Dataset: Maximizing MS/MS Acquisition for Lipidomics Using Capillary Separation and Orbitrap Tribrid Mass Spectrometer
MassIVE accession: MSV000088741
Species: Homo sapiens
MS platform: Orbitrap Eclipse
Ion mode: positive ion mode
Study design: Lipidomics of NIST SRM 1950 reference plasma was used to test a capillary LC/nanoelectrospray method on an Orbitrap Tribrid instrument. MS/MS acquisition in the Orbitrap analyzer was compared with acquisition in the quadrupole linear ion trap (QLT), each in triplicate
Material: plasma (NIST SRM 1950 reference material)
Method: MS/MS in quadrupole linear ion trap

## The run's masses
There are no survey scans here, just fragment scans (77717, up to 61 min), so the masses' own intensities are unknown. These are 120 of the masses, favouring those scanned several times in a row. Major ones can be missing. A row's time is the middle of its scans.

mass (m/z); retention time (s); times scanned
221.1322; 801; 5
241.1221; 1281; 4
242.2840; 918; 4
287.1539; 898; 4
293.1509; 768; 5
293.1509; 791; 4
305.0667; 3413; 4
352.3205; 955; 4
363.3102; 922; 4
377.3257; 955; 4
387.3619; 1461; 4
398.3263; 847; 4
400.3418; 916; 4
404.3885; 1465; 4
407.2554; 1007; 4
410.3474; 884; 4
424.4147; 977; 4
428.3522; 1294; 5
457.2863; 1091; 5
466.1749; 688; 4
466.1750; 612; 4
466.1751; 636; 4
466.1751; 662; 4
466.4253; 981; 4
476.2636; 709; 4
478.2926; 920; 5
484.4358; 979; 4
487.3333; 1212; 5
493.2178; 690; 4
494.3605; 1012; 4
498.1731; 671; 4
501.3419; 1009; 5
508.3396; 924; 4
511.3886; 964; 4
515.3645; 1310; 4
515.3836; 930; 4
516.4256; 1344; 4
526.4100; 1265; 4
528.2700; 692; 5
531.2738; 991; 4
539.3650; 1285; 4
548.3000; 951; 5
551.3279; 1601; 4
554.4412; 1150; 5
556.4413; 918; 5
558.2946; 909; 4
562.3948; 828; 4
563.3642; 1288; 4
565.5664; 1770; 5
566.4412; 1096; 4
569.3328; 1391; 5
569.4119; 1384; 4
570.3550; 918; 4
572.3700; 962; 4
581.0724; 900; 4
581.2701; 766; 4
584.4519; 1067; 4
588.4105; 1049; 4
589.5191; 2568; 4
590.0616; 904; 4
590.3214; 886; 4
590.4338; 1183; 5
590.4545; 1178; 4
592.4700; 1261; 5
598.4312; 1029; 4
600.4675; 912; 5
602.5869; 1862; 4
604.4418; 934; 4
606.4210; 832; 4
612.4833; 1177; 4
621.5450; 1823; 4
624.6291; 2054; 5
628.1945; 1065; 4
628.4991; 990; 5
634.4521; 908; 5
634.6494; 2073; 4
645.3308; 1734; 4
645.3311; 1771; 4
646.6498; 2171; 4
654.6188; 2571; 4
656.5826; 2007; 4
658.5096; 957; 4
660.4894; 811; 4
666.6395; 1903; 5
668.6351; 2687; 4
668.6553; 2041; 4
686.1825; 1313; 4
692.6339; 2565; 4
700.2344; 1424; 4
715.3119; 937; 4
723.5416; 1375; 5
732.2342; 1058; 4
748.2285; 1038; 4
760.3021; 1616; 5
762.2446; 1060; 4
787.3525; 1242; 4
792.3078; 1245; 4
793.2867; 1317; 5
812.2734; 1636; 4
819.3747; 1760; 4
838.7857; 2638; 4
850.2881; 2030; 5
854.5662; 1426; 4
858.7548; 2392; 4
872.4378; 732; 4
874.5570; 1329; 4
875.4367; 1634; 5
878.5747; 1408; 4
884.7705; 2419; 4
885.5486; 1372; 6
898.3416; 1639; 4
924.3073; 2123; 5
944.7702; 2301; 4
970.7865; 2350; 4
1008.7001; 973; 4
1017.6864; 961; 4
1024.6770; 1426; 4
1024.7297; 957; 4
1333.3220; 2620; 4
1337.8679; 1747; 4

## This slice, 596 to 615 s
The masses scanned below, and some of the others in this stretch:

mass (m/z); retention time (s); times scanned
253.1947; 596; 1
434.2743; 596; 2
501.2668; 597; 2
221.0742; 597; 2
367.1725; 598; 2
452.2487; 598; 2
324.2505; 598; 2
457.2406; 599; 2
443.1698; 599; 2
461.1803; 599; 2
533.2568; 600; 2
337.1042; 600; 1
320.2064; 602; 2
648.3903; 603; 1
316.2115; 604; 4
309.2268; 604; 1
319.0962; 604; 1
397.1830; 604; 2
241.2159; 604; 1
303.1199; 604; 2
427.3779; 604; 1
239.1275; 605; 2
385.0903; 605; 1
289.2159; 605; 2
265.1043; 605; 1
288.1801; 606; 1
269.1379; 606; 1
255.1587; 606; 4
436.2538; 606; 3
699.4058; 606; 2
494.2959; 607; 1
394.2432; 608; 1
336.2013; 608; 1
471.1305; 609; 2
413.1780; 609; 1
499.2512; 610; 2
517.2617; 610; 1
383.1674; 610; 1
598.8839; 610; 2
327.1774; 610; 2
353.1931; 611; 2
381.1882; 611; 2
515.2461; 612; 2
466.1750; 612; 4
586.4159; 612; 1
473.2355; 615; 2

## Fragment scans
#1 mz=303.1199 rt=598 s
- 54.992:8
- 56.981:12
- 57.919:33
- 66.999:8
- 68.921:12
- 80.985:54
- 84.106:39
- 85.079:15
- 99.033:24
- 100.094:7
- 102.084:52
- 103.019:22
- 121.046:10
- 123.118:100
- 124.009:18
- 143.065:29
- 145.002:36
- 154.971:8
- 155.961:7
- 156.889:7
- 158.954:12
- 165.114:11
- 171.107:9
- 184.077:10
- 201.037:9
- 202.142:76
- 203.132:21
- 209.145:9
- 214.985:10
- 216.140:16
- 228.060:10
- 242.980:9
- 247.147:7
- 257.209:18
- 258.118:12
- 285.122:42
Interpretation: Tentative composition C15H20NaO5+. This ion alone may not settle the call. Some main peaks are unassigned, so the spectrum may be mixed.

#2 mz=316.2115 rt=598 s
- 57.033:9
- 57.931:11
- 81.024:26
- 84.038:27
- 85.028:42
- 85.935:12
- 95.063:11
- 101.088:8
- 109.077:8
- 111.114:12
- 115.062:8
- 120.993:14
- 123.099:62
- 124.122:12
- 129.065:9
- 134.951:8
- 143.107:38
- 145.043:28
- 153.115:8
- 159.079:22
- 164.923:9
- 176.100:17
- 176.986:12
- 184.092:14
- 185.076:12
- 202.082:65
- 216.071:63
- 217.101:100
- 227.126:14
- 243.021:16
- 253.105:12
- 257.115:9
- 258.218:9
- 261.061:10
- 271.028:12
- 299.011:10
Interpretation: The ion is C16H30NO5+. This scan alone may not settle the call. Some main peaks are unassigned, so the spectrum may be mixed.

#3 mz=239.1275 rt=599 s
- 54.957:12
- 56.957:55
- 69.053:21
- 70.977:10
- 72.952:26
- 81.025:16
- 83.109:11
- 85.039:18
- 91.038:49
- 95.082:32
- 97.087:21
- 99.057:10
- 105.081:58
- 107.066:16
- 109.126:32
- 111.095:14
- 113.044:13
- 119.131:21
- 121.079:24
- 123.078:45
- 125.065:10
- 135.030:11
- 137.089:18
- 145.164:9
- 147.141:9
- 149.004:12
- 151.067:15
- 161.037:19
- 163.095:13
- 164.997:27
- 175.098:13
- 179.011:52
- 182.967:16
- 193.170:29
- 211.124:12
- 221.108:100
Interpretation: Not annotated.

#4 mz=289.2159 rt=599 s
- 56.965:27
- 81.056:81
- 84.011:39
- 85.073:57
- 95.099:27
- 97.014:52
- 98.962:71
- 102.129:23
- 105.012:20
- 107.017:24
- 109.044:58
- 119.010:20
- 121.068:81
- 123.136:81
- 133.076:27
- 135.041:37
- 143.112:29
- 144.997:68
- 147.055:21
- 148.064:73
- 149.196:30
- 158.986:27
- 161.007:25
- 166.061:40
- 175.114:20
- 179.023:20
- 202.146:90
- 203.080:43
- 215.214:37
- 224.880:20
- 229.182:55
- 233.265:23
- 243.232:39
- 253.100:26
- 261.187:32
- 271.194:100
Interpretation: Neutral losses: C2H2O3 to 215.214.

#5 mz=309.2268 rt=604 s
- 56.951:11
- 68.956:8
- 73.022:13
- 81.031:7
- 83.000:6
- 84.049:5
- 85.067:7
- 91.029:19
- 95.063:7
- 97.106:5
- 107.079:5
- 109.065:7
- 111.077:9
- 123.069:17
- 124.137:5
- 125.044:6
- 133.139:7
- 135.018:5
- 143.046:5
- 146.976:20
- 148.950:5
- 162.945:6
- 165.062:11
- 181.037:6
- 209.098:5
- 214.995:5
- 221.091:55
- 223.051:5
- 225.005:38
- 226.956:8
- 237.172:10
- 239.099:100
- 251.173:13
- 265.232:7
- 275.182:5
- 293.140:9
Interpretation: Unknown.

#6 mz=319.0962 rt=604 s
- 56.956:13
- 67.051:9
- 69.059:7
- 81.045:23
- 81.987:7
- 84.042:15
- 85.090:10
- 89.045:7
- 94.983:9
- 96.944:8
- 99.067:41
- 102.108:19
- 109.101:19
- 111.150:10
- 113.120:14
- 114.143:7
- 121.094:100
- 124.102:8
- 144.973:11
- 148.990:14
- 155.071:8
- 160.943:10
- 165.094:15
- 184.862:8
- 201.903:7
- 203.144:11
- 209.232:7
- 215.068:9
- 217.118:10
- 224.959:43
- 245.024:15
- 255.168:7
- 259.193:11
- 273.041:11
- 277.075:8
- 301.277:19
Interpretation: Unassigned.

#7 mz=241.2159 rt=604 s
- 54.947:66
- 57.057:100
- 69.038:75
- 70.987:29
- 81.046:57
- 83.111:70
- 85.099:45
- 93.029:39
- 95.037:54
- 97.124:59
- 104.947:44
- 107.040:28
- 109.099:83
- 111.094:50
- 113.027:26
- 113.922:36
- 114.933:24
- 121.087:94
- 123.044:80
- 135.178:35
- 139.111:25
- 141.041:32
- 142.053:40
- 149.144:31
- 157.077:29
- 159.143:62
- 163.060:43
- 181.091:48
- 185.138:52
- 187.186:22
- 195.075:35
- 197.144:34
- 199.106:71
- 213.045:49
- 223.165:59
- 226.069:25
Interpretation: No annotation.

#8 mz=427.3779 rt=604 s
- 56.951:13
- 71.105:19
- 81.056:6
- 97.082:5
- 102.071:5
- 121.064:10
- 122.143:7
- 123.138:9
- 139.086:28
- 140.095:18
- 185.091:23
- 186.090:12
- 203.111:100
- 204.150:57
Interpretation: The ion is C26H51O4+. This scan alone may not settle the call. Some main peaks are unassigned, so the spectrum may be mixed.

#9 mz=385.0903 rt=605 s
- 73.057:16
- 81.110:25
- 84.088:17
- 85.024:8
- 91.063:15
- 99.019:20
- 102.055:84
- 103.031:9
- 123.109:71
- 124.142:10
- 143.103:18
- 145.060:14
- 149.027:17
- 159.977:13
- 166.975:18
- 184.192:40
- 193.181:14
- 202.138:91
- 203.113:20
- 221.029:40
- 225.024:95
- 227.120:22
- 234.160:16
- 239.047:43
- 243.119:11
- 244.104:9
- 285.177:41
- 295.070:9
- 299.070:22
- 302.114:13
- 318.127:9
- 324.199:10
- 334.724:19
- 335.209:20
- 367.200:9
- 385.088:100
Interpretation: No annotation.

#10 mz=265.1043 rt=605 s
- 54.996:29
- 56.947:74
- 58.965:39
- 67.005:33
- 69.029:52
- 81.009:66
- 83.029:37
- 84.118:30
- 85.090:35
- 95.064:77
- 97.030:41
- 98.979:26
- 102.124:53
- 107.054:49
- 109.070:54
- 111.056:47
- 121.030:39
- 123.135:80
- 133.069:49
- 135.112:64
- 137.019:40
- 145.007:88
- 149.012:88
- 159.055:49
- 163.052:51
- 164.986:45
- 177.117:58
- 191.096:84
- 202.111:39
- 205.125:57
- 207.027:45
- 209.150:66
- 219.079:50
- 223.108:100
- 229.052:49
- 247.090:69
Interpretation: Not annotated.

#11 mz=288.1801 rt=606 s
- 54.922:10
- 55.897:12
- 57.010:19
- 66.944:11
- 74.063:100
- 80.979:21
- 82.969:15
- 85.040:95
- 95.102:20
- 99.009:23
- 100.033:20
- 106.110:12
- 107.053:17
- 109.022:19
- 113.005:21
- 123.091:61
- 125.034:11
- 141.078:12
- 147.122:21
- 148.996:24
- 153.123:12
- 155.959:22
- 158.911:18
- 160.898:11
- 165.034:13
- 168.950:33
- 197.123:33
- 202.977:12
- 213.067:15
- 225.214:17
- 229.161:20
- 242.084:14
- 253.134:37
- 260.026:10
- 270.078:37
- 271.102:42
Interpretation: No annotation.

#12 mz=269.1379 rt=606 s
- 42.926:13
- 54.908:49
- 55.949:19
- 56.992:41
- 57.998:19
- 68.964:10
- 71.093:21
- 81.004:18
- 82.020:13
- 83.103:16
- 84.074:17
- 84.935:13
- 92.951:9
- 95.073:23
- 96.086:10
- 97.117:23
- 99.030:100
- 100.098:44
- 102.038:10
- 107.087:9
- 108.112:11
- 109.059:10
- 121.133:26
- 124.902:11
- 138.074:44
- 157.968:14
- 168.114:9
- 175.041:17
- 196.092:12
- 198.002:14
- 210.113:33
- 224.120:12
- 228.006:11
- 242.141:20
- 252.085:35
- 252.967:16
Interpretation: Not annotated.

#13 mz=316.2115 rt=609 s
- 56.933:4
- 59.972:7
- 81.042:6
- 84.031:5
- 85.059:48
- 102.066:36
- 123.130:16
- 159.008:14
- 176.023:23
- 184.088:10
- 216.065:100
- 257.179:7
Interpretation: The ion is C16H30NO5+. This scan alone may not settle the call. Some main peaks are unassigned, so the spectrum may be mixed.

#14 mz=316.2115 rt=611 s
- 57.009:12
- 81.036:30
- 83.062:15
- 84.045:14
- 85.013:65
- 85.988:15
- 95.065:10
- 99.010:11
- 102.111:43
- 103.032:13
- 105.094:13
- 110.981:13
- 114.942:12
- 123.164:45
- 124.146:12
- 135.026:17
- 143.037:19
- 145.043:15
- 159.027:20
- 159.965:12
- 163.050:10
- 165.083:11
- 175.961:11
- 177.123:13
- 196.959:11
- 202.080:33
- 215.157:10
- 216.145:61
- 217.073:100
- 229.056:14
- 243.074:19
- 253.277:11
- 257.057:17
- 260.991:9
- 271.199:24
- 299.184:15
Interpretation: Neutral losses: NH3 to 299.184. Fragments: 299.184 C16H27O5+, 84.045 C4H6NO+. Tentative composition C16H30NO5+. Some main peaks are unassigned, so the spectrum may be mixed.

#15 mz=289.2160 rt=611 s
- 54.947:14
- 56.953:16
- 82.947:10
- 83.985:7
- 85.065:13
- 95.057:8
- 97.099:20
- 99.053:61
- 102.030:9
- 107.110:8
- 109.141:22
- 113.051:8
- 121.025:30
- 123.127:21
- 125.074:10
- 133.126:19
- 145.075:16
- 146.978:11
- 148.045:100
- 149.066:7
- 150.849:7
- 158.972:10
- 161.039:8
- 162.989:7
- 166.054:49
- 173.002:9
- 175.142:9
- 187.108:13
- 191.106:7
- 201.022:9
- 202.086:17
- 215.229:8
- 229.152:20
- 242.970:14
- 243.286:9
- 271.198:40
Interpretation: Assigned ions: 191.106 C12H15O2+, 85.065 C5H9O+. Tentative composition C19H29O2+. Some main peaks are unassigned, so the spectrum may be mixed.

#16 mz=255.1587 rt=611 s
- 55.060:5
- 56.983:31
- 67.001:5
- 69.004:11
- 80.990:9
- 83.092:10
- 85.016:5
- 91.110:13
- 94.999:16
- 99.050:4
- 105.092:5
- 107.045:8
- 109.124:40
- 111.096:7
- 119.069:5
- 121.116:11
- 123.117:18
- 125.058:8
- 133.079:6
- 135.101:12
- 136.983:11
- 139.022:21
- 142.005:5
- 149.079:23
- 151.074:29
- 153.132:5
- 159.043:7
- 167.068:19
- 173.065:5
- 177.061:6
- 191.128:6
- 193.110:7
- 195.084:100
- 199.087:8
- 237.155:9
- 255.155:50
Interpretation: Neutral losses: C5H8O4 to 123.117. The ion is C14H23O4+. This scan alone may not settle the call. Some main peaks are unassigned, so the spectrum may be mixed.

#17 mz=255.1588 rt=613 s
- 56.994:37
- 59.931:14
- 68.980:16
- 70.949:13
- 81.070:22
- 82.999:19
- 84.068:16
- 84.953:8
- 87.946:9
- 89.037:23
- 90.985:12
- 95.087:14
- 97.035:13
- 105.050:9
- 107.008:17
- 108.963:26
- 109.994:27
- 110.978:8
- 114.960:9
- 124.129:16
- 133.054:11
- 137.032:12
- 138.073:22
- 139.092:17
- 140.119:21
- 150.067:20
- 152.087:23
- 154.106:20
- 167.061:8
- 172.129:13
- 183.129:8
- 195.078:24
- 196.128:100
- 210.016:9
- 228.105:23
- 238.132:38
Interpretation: The ion is C14H23O4+. This scan alone may not settle the call. Some main peaks are unassigned, so the spectrum may be mixed.

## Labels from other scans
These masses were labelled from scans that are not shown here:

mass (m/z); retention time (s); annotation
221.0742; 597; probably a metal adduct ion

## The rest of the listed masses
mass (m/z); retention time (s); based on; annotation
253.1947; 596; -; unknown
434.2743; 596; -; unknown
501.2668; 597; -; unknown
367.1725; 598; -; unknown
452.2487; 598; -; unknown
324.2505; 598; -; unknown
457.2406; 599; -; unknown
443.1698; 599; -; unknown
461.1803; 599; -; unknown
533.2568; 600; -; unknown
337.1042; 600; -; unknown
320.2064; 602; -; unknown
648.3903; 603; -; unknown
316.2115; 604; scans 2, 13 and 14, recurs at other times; probably C16H30NO5+ (the spectrum may be mixed) (perhaps background, or a peak's tail)
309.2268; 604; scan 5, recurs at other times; unknown (perhaps background, or a peak's tail)
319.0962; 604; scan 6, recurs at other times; unknown (perhaps background, or a peak's tail)
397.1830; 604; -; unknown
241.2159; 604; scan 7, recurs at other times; unknown (perhaps background, or a peak's tail)
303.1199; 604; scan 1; tentatively C15H20NaO5+ (the spectrum may be mixed)
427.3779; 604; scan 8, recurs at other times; probably C26H51O4+ (the spectrum may be mixed) (perhaps background, or a peak's tail)
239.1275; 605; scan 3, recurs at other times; unknown (perhaps background, or a peak's tail)
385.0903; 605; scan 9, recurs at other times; unknown (perhaps background, or a peak's tail)
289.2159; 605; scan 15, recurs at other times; tentatively C19H29O2+ (the spectrum may be mixed) (perhaps background, or a peak's tail)
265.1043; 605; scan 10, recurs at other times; unknown (perhaps background, or a peak's tail)
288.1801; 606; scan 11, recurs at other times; unknown (perhaps background, or a peak's tail)
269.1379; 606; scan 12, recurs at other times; unknown (perhaps background, or a peak's tail)
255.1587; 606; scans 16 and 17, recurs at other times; probably C14H23O4+ (the spectrum may be mixed) (perhaps background, or a peak's tail)
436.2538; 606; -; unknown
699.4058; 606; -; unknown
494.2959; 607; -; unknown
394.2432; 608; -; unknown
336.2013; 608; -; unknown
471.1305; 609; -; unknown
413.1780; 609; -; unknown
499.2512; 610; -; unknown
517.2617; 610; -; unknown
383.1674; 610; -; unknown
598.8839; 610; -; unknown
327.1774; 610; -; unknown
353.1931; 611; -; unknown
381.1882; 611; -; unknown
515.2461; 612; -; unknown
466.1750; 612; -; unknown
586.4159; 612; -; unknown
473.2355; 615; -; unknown